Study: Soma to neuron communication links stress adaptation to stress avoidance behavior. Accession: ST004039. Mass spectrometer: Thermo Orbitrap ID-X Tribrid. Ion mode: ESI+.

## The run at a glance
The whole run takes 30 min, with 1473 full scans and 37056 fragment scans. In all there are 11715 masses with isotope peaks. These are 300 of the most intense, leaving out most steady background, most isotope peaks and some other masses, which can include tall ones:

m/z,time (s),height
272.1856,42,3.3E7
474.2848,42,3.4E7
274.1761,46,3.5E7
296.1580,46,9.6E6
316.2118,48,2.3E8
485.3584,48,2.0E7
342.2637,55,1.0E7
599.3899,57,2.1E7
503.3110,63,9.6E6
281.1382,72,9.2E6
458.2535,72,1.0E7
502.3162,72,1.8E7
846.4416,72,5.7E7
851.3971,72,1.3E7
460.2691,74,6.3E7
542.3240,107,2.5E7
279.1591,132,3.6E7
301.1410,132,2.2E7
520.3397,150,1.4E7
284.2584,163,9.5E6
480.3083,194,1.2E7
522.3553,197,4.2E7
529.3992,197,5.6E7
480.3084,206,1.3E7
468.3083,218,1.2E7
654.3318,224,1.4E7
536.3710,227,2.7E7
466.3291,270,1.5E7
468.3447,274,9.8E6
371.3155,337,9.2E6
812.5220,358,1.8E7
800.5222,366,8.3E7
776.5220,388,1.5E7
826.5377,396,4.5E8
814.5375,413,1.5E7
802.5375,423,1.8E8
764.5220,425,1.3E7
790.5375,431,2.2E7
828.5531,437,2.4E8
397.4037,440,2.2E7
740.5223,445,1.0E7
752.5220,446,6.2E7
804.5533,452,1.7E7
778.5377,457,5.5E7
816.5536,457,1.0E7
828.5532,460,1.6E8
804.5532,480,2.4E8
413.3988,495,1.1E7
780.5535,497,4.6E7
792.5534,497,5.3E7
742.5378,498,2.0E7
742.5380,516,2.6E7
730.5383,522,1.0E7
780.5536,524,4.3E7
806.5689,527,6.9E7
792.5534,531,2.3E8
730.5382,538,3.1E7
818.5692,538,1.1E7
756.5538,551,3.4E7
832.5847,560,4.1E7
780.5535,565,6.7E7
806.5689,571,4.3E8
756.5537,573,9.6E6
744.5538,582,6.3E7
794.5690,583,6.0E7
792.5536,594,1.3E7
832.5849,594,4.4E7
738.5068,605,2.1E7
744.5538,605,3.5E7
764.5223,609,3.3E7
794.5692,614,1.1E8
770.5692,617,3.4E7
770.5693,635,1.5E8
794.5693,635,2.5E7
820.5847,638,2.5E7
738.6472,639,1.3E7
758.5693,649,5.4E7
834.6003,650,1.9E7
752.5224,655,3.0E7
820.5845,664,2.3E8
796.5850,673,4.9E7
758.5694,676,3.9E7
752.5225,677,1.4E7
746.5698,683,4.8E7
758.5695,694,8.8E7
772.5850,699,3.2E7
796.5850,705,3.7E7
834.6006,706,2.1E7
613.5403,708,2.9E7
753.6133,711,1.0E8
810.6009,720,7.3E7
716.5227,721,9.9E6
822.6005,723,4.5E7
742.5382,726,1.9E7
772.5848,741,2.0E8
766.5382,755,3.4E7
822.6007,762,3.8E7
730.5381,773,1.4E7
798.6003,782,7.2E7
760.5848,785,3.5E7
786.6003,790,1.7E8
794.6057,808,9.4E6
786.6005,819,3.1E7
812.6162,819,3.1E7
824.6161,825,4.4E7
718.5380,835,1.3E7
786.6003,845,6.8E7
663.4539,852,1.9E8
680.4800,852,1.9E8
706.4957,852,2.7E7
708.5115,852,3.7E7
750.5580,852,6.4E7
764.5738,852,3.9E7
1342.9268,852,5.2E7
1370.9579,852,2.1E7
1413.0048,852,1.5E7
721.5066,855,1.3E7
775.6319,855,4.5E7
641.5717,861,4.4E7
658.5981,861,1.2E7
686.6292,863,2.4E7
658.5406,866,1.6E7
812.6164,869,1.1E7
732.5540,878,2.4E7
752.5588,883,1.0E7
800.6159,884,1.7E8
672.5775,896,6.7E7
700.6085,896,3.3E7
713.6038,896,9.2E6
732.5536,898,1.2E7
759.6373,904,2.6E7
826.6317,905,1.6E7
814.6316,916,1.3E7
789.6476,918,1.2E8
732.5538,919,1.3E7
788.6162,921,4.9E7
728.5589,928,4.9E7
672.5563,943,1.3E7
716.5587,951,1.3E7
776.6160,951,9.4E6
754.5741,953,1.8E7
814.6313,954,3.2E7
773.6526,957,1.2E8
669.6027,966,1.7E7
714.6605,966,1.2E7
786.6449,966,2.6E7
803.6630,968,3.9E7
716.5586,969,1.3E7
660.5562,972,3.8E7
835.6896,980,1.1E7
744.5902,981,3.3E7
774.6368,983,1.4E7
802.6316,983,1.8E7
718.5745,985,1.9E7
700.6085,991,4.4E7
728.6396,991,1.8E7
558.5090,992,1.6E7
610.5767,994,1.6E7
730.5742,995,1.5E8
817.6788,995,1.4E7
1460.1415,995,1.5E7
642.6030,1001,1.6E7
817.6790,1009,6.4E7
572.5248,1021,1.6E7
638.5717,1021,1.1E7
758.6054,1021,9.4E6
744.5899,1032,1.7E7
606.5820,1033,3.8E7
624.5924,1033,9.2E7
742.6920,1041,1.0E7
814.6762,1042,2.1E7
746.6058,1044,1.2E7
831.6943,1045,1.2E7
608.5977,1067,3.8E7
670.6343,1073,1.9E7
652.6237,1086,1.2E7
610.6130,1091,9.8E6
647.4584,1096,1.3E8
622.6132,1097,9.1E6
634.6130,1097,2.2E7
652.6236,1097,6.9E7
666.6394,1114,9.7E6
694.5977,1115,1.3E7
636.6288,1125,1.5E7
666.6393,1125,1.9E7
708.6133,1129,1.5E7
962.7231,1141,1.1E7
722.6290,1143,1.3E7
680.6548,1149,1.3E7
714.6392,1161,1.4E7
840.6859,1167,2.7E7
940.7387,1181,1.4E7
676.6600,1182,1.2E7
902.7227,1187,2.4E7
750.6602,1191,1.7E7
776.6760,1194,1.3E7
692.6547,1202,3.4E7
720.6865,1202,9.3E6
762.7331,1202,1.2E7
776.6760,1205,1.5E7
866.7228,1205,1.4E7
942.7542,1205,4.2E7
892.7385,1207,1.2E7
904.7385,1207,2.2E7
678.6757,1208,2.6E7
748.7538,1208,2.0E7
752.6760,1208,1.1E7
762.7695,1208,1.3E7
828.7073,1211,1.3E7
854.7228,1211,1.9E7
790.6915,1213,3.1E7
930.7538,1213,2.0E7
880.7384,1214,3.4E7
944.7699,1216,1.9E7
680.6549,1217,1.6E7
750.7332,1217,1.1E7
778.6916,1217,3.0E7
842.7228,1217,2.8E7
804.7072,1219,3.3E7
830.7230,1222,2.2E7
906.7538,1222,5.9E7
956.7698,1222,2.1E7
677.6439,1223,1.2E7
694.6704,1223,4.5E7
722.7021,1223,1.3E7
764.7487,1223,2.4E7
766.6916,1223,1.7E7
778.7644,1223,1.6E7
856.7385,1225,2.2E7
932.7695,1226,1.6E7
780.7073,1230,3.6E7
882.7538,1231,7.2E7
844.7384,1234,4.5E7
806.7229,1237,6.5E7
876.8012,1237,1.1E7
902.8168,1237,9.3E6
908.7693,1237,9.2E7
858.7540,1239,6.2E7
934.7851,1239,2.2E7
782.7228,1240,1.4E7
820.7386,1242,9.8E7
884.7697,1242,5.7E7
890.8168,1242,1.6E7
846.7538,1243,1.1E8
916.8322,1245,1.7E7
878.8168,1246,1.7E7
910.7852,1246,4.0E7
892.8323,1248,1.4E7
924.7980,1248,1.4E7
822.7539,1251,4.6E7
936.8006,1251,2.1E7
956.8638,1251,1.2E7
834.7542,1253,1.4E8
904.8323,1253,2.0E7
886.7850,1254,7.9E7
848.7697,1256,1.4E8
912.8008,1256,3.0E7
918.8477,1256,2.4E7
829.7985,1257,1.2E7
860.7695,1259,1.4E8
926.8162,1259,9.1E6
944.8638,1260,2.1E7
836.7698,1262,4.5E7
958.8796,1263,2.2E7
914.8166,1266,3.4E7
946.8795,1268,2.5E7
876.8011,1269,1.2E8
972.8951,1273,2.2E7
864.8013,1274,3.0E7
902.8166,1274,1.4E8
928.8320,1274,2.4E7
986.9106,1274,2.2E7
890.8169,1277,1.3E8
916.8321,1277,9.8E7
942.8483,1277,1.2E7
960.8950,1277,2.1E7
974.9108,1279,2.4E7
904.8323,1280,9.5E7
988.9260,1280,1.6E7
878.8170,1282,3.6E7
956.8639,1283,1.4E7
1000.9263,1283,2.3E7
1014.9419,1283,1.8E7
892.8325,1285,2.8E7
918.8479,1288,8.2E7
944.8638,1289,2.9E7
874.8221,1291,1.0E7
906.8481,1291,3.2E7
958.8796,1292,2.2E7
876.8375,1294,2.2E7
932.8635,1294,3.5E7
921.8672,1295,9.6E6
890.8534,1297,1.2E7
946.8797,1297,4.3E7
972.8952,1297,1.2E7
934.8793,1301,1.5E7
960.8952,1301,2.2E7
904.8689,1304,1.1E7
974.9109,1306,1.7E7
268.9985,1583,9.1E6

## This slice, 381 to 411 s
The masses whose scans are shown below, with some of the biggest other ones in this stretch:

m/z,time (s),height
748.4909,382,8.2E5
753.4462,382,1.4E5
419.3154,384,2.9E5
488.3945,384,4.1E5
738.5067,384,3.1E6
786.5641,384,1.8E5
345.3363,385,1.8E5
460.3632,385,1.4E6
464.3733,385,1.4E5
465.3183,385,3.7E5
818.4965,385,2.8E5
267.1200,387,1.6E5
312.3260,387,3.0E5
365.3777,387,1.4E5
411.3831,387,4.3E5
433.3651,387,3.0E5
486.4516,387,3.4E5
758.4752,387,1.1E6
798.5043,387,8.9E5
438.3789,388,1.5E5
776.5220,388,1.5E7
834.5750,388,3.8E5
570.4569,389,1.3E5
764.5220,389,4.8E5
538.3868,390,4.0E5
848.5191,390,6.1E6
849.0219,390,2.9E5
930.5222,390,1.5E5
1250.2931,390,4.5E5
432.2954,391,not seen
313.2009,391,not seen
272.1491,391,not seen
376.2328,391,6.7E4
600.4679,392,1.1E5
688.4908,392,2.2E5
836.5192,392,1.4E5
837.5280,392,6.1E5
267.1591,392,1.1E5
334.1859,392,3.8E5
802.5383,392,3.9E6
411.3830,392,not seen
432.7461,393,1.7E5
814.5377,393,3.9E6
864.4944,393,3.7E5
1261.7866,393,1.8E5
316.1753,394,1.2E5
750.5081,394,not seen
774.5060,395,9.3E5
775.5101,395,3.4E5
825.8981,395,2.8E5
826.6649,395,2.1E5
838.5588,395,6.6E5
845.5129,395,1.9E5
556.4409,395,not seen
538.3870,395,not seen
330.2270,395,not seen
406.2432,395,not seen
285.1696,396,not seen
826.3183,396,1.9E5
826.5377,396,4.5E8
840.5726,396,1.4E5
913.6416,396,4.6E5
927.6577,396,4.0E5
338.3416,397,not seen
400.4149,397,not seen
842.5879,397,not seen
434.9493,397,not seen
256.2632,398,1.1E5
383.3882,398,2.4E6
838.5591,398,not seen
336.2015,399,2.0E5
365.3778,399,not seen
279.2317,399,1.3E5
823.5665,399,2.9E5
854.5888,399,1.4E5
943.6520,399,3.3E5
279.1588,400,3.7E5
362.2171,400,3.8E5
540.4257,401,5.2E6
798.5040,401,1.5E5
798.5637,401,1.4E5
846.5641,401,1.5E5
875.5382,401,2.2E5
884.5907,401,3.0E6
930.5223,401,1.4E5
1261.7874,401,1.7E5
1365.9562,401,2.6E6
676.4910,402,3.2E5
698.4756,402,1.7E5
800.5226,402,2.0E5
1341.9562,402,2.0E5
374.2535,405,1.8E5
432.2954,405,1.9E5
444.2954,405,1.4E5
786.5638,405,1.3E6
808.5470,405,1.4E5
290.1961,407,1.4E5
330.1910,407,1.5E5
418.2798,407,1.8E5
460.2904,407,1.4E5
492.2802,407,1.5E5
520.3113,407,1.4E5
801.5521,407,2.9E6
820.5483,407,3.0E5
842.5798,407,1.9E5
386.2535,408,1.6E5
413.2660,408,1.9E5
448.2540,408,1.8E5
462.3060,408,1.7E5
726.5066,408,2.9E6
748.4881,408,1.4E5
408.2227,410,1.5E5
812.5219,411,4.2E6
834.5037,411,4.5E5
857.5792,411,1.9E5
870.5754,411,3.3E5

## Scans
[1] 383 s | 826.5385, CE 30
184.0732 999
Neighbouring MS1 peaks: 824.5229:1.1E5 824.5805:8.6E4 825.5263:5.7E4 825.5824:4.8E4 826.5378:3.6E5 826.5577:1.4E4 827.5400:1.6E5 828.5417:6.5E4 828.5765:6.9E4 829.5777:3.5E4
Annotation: Lipid PC 40:10 (C48H76NO8P, [M+H]+); chains and positions are not fixed. (p = 0.99).
Peaks:
- 184.0732: C5H15NO4P+

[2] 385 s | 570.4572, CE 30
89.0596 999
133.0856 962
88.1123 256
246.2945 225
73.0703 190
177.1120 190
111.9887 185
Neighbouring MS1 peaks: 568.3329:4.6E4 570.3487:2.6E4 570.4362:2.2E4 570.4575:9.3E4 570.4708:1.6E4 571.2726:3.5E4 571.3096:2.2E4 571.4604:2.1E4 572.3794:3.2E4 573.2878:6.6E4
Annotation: Ion formula C29H64NO9+; adduct and structure open. (p = 0.97). Class: Organooxygen compounds.
Peaks:
- 89.0596: C4H9O2+
- 133.0856: C6H13O3+
- 177.1120: C8H17O4+

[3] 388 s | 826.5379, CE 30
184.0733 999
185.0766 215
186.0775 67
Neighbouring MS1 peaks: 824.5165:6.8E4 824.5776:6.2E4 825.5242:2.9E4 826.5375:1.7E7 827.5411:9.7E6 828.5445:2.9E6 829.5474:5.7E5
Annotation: Lipid PC 40:10 (C48H76NO8P, [M+H]+); chains and positions are not fixed. (p = 0.98).
Peaks:
- 184.0733: C5H15NO4P+

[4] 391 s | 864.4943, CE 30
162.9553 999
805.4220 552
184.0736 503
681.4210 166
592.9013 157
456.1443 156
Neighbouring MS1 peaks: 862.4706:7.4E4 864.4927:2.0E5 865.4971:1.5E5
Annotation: Elutes with scan 1, and together they fit one molecule, C48H76NO8P, as [M+H]+ there and [M+K]+ here. Lipid PC 40:10 (C48H76NO8P, [M+K]+); chains and positions are not fixed. This ion alone may not settle the call. (p = 0.90).
Peaks:
- 162.9553: C2H5KO4P+

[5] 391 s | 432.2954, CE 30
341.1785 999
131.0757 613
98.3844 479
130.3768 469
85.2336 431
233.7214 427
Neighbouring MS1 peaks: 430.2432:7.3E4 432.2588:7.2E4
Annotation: Ion formula probably C22H42NO7+. A better scan would help confirm this. Some main peaks are unassigned, so the spectrum may be mixed.

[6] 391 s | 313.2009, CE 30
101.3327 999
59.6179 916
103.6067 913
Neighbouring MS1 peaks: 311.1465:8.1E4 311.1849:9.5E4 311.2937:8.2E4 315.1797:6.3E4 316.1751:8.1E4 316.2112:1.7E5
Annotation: Ion formula probably C17H29O5+. This ion alone may not settle the call. Some main peaks are unassigned, so the spectrum may be mixed.

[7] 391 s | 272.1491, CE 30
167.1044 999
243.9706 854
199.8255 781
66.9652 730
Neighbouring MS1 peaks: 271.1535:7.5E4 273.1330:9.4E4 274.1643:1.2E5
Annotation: Ion formula C13H22NO5+; adduct and structure open. A better scan would help confirm this. Some main peaks are unassigned, so the spectrum may be mixed.

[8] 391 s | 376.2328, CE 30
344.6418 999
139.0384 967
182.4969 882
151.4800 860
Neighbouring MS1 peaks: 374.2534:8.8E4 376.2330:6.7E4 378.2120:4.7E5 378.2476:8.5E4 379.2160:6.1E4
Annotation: Ion formula probably C18H34NO7+. A better scan would help confirm this. Some main peaks are unassigned, so the spectrum may be mixed.

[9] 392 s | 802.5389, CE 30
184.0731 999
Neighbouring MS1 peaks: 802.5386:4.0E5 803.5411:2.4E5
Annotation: phosphatidylcholine; PC 38:8; C46H76NO8P; [M+H]+.
Peaks:
- 184.0731: C5H15NO4P+

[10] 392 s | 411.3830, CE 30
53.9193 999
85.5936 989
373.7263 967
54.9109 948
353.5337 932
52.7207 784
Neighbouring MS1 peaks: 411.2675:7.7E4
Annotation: Ion formula probably C26H51O3+. A better scan would help confirm this. Some main peaks are unassigned, so the spectrum may be mixed.

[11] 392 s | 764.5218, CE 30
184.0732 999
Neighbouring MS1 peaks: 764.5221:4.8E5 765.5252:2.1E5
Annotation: Ion formula C43H75NO8P+; adduct and structure open. (p = 0.99). Class: Glycerophospholipids.
Peaks:
- 184.0732: C5H15NO4P+

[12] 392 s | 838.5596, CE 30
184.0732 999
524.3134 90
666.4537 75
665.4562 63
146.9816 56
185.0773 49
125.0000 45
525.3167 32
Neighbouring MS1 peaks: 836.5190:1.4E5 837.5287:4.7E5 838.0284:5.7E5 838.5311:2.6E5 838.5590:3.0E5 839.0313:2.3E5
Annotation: Ion formula C46H81NO10P+; adduct and structure open. (p = 0.97). Class: Glycerophospholipids.
Peaks:
- 125.0000: C2H6O4P+
- 184.0732: C5H15NO4P+
- 524.3134: C28H47NO6P+

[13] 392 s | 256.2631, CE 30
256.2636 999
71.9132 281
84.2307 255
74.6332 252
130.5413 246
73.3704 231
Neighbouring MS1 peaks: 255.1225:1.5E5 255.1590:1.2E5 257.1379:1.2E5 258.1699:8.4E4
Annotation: Ion formula probably C16H34NO+. May be an in-source fragment. Some main peaks are unassigned, so the spectrum may be mixed.

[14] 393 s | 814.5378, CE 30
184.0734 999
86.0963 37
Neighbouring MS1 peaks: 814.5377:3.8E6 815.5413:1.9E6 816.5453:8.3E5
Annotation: Ion formula probably C47H77NO8P+.
Peaks:
- 184.0734: C5H15NO4P+

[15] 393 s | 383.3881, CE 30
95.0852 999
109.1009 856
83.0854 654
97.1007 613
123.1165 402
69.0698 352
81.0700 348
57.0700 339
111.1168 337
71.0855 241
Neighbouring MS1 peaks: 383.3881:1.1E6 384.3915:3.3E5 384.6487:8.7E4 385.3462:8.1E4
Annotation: C25H51O2+; most likely C25H50O2 as [M+H]+. No structure assigned. (p = 0.95).
Peaks:
- 57.0700: C4H9+
- 69.0698: C5H9+
- 71.0855: C5H11+
- 81.0700: C6H9+
- 83.0854: C6H11+
- 95.0852: C7H11+
- 97.1007: C7H13+
- 109.1009: C8H13+
- 111.1168: C8H15+
- 123.1165: C9H15+

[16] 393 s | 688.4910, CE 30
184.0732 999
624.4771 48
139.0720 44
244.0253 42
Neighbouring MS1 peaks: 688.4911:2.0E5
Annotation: Ion formula probably C37H71NO8P+.
Peaks:
- 184.0732: C5H15NO4P+

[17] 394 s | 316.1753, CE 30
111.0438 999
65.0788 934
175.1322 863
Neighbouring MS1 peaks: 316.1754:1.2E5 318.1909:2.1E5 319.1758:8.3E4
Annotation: Ion formula C15H26NO6+; adduct and structure open. A better scan would help confirm this. (p = 0.91).
Peaks:
- 111.0438: C6H7O2+
- 175.1322: C9H19O3+

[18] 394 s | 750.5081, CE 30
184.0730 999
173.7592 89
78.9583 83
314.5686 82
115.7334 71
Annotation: Ion formula probably C42H73NO8P+. A better scan would help confirm this. (p = 0.78).
Peaks:
- 78.9583: O3P+
- 184.0730: C5H15NO4P+

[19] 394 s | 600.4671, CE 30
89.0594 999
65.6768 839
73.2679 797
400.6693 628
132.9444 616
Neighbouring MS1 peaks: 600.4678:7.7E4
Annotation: Ion formula C30H66NO10+; adduct and structure open. A better scan would help confirm this. Some main peaks are unassigned, so the spectrum may be mixed.

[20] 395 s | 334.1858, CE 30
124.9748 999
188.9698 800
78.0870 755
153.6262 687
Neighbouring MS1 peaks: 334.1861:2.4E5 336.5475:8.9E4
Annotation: Ion formula C15H28NO7+; adduct and structure open. A better scan would help confirm this. Some main peaks are unassigned, so the spectrum may be mixed.

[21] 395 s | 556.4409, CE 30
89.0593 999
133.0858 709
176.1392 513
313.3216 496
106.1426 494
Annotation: C28H62NO9+; most likely C28H58O9 as [M+NH4]+. No structure assigned. A better scan would help confirm this. (p = 0.71).
Peaks:
- 89.0593: C4H9O2+
- 133.0858: C6H13O3+
Possible structures for C28H58O9 [M+NH4]+ (probability):
- 0.27 Octaethylene glycol monododecyl ether, CCCCCCCCCCCCOCCOCCOCCOCCOCCOCCOCCOCCO
- 0.05 CCCCCCOCCOCCOCCOCCOCCOCCOCCOCCOCCCCCC
- 0.04 CCCCCCCOCCOCCOCCOCCOCCOCCOCCOCCOCCCCC
- 0.64 none of these

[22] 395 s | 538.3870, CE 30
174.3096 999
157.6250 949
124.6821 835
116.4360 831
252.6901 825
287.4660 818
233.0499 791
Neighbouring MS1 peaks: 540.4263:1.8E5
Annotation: Ion formula probably C27H57NO7P+. A better scan would help confirm this. Some main peaks are unassigned, so the spectrum may be mixed.

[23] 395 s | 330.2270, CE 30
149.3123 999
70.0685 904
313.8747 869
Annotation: Ion formula probably C17H32NO5+. A better scan would help confirm this. Some main peaks are unassigned, so the spectrum may be mixed.

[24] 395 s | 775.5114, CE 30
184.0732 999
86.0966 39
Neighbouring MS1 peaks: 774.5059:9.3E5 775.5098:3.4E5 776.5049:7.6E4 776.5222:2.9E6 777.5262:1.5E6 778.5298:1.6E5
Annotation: Ion formula probably C44H73NO8P+. The selected precursor is its M+1 isotope peak. (p = 0.77)

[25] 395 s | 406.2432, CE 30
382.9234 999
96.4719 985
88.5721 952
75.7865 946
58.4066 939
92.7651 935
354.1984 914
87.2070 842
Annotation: Ion formula probably C19H36NO8+. A better scan would help confirm this. Some main peaks are unassigned, so the spectrum may be mixed.

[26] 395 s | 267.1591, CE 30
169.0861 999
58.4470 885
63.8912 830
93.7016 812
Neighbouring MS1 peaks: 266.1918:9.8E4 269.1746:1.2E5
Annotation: Ion formula C15H23O4+; adduct and structure open. A better scan would help confirm this. Some main peaks are unassigned, so the spectrum may be mixed.

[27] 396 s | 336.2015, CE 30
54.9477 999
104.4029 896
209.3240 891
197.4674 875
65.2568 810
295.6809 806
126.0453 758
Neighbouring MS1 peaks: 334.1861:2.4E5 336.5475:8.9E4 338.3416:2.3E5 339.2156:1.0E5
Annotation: Ion formula probably C15H30NO7+. A better scan would help confirm this. Some main peaks are unassigned, so the spectrum may be mixed.

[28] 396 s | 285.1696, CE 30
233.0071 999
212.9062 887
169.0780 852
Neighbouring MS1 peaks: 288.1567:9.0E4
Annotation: Ion formula probably C15H25O5+. This ion alone may not settle the call. Some main peaks are unassigned, so the spectrum may be mixed.

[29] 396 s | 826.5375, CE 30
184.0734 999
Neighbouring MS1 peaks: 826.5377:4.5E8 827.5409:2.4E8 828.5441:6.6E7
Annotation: Lipid PC 40:10 (C48H76NO8P, [M+H]+); chains and positions are not fixed. (p = 0.99).
Peaks:
- 184.0734: C5H15NO4P+

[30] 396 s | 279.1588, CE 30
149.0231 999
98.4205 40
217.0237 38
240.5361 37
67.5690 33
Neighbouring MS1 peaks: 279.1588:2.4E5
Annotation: Ion formula C16H23O4+; adduct and structure open. (p = 0.98). Class: Benzene and substituted derivatives. A better scan would help confirm this.
Peaks:
- 149.0231: C8H5O3+
Possible structures for C16H22O4 [M+H]+ (probability):
- 0.23 Dibutyl phthalate, CCCCOC(=O)c1ccccc1C(=O)OCCCC
- 0.04 Octyl hydrogen phthalate, CCCCCCCCOC(=O)c1ccccc1C(=O)O
- 0.04 Diisobutyl phthalate, CC(C)COC(=O)c1ccccc1C(=O)OCC(C)C
- 0.69 none of these

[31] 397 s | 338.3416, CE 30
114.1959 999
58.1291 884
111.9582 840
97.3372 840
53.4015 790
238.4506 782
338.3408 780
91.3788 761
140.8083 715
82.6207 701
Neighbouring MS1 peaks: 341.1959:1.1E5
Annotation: Ion formula C22H44NO+; adduct and structure open. A better scan would help confirm this. Some main peaks are unassigned, so the spectrum may be mixed.

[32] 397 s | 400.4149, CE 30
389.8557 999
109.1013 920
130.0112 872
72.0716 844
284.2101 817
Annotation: Ion formula C25H54NO2+; adduct and structure open. This ion alone may not settle the call. Some main peaks are unassigned, so the spectrum may be mixed.

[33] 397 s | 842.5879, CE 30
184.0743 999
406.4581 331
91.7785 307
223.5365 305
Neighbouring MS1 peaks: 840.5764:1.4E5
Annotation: Ion formula probably C46H85NO10P+. A better scan would help confirm this.

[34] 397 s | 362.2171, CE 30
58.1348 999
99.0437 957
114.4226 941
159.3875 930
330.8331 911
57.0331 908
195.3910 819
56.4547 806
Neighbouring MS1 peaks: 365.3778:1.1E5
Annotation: Ion formula probably C17H32NO7+. A better scan would help confirm this. Some main peaks are unassigned, so the spectrum may be mixed.

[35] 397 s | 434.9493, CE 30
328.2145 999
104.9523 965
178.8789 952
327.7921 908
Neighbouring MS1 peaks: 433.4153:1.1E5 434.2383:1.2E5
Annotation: Reads as inorganic or metal-containing ion. (p = 0.65)

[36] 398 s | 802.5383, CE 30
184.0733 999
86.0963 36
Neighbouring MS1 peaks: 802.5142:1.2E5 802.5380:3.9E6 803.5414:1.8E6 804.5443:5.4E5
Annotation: PC 38:8, C46H76NO8P, [M+H]+; phosphatidylcholine by its class-specific fragments.
Peaks:
- 184.0733: C5H15NO4P+

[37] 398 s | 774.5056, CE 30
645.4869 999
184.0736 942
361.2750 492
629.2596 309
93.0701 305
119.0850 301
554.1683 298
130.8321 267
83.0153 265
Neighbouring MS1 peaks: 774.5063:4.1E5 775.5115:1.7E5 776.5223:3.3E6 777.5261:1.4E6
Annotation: Fragments are those of a phosphatidylcholine. Mass fits PC 36:8, C44H72NO8P, as [M+H]+.
Peaks:
- 93.0701: C7H9+
- 119.0850: C9H11+
- 184.0736: C5H15NO4P+
- 361.2750: C26H35N+•
- 645.4869: C43H65O4+

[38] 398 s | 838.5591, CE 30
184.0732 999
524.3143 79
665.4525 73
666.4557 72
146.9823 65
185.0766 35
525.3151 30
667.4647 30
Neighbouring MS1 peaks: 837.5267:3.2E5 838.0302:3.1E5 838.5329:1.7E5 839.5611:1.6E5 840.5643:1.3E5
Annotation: Ion formula C46H81NO10P+; adduct and structure open. (p = 0.97). Class: Glycerophospholipids.
Peaks:
- 184.0732: C5H15NO4P+
- 524.3143: C28H47NO6P+
- 665.4525: C38H66O7P+

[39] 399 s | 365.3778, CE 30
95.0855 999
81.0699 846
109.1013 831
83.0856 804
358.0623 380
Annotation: Ion formula probably C25H49O+. (p = 0.83).
Peaks:
- 81.0699: C6H9+
- 83.0856: C6H11+
- 95.0855: C7H11+
- 109.1013: C8H13+

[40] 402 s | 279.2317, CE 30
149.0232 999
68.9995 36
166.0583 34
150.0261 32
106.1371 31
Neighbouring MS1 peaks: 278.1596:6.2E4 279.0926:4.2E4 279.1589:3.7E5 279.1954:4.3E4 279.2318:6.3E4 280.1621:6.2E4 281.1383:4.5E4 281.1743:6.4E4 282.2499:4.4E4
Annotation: Ion formula probably C18H31O2+. This ion alone may not settle the call. Some main peaks are unassigned, so the spectrum may be mixed. The spectrum may be mixed.

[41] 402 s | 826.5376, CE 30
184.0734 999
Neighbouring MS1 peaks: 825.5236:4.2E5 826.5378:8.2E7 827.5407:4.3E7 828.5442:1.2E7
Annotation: Lipid PC 40:10 (C48H76NO8P, [M+H]+); chains and positions are not fixed. (p = 0.99).
Peaks:
- 184.0734: C5H15NO4P+

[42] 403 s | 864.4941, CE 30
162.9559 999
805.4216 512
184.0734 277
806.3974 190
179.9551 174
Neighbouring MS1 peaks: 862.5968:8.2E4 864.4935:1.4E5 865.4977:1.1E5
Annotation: This mass peaks at the same time as that of scan 1, and the two masses fit one molecule, C48H76NO8P, as [M+H]+ there and [M+K]+ here. Lipid PC 40:10 (C48H76NO8P, [M+K]+); chains and positions are not fixed. This ion alone may not settle the call. (p = 0.90).
Peaks:
- 162.9559: C2H5KO4P+
- 805.4216: C45H67KO8P+ (C3H9N lost)

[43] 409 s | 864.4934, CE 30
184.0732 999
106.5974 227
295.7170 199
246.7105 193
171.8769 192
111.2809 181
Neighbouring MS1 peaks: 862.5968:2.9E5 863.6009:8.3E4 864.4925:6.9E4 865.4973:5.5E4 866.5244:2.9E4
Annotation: This mass peaks at the same time as that of scan 1, and the two masses fit one molecule, C48H76NO8P, as [M+H]+ there and [M+K]+ here. Likely the lipid PC 40:10 (C48H76NO8P, [M+K]+). This ion alone may not settle the call. (p = 0.90)

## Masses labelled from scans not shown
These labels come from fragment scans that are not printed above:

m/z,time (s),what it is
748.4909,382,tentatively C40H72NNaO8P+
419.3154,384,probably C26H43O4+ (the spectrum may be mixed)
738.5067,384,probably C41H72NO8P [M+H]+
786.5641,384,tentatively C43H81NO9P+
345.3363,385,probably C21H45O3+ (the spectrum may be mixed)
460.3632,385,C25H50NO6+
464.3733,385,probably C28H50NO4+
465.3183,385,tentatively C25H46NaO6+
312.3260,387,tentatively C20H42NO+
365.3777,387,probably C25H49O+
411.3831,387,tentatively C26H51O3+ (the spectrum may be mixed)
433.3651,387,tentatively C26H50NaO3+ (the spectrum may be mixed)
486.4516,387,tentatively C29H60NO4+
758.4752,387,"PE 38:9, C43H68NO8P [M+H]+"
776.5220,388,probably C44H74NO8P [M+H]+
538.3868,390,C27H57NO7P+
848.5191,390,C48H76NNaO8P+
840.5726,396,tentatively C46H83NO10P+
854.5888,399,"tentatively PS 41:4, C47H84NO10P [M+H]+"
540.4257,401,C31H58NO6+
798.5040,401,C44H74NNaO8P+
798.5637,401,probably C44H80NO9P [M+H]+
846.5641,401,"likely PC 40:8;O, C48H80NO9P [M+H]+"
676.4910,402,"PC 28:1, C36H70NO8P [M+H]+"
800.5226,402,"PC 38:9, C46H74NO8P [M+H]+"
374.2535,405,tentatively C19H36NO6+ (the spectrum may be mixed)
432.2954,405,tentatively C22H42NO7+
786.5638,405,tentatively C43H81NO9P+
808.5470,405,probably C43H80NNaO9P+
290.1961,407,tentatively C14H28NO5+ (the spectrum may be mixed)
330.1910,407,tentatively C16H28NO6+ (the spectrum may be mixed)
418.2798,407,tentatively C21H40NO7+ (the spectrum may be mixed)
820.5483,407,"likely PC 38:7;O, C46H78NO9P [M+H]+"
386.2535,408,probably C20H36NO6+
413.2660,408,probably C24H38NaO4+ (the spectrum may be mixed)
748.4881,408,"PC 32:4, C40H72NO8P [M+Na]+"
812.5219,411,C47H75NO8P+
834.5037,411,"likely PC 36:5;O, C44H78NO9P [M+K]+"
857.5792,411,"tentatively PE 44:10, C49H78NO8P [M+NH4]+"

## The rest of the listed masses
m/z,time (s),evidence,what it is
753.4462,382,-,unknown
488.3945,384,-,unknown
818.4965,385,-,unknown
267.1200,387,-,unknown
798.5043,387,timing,probably [M+Na]+ of the molecule that gives 776.5220 (C44H74NO8P)
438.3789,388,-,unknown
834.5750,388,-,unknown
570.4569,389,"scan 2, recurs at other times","C29H64NO9+ (perhaps background, or a peak's tail)"
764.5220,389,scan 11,C43H75NO8P+
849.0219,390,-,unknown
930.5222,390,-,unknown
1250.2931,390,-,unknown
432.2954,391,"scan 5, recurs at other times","tentatively C22H42NO7+ (the spectrum may be mixed) (not in the survey scan, so doubtful) (perhaps background, or a peak's tail)"
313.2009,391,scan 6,"tentatively C17H29O5+ (the spectrum may be mixed) (not in the survey scan, so doubtful)"
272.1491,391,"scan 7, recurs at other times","probably C13H22NO5+ (the spectrum may be mixed) (not in the survey scan, so doubtful) (perhaps background, or a peak's tail)"
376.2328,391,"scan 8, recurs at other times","tentatively C18H34NO7+ (the spectrum may be mixed) (perhaps background, or a peak's tail)"
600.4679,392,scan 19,probably C30H66NO10+ (the spectrum may be mixed)
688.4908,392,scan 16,tentatively C37H71NO8P+
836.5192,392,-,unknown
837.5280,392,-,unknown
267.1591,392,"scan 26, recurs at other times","probably C15H23O4+ (the spectrum may be mixed) (perhaps background, or a peak's tail)"
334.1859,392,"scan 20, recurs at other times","probably C15H28NO7+ (the spectrum may be mixed) (perhaps background, or a peak's tail)"
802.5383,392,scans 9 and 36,"PC 38:8, C46H76NO8P [M+H]+"
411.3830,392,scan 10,"tentatively C26H51O3+ (the spectrum may be mixed) (not in the survey scan, so doubtful)"
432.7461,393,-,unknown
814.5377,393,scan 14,tentatively C47H77NO8P+
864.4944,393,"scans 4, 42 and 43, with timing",probably [M+K]+ of the molecule that gives 826.5377 (PC 40:10)
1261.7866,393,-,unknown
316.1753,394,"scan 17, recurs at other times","probably C15H26NO6+ (perhaps background, or a peak's tail)"
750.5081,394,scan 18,"tentatively C42H73NO8P+ (not in the survey scan, so doubtful)"
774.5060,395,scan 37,"PC 36:8, C44H72NO8P [M+H]+"
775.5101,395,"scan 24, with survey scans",probably an isotope peak of 774.5060
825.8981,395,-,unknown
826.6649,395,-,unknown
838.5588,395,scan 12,C46H81NO10P+
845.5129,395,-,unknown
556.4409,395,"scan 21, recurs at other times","probably C28H58O9 [M+NH4]+ (not in the survey scan, so doubtful) (perhaps background, or a peak's tail)"
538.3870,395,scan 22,"tentatively C27H57NO7P+ (the spectrum may be mixed) (not in the survey scan, so doubtful)"
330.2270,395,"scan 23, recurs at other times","tentatively C17H32NO5+ (the spectrum may be mixed) (not in the survey scan, so doubtful) (perhaps background, or a peak's tail)"
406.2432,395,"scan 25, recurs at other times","tentatively C19H36NO8+ (the spectrum may be mixed) (not in the survey scan, so doubtful) (perhaps background, or a peak's tail)"
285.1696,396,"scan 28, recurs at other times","tentatively C15H25O5+ (the spectrum may be mixed) (not in the survey scan, so doubtful) (perhaps background, or a peak's tail)"
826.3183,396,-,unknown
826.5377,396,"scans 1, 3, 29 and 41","PC 40:10, C48H76NO8P [M+H]+"
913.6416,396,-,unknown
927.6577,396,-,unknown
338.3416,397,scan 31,"probably C22H44NO+ (the spectrum may be mixed) (not in the survey scan, so doubtful)"
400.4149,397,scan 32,"probably C25H54NO2+ (the spectrum may be mixed) (not in the survey scan, so doubtful)"
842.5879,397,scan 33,"tentatively C46H85NO10P+ (not in the survey scan, so doubtful)"
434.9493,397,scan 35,"probably an inorganic or metal-containing ion (not in the survey scan, so doubtful)"
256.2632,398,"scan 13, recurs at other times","tentatively C16H34NO+ (the spectrum may be mixed) (perhaps background, or a peak's tail)"
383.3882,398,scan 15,probably C25H50O2 [M+H]+
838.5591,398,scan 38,"C46H81NO10P+ (not in the survey scan, so doubtful)"
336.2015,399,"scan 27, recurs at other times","tentatively C15H30NO7+ (the spectrum may be mixed) (perhaps background, or a peak's tail)"
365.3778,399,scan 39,"tentatively C25H49O+ (not in the survey scan, so doubtful)"
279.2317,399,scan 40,tentatively C18H31O2+ (the spectrum may be mixed)
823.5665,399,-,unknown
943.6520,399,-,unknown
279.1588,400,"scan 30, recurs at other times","probably C16H23O4+ (perhaps background, or a peak's tail)"
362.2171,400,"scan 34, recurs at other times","tentatively C17H32NO7+ (the spectrum may be mixed) (perhaps background, or a peak's tail)"
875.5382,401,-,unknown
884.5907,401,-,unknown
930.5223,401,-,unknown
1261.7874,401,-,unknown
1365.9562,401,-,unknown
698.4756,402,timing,probably [M+Na]+ of the molecule that gives 676.4910 (PC 28:1)
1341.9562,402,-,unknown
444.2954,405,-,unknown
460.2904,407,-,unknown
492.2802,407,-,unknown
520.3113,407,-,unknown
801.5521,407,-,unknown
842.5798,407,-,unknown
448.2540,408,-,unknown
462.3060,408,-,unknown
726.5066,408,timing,probably [M+H]+ of the molecule that gives 748.4881 (PC 32:4)
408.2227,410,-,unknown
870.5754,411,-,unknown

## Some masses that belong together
- At 388 s, 2 masses probably come from one molecule, C44H74NO8P: 776.5220 [M+H]+ and 798.5043 [M+Na]+.
- At 396 s, 2 masses probably come from one molecule, PC 40:10 (C48H76NO8P): 826.5377 [M+H]+ and 864.4944 [M+K]+.
- At 402 s, 2 masses probably come from one molecule, PC 28:1 (C36H70NO8P): 676.4910 [M+H]+ and 698.4756 [M+Na]+.
- At 408 s, 2 masses probably come from one molecule, PC 32:4 (C40H72NO8P): 748.4881 [M+Na]+ and 726.5066 [M+H]+.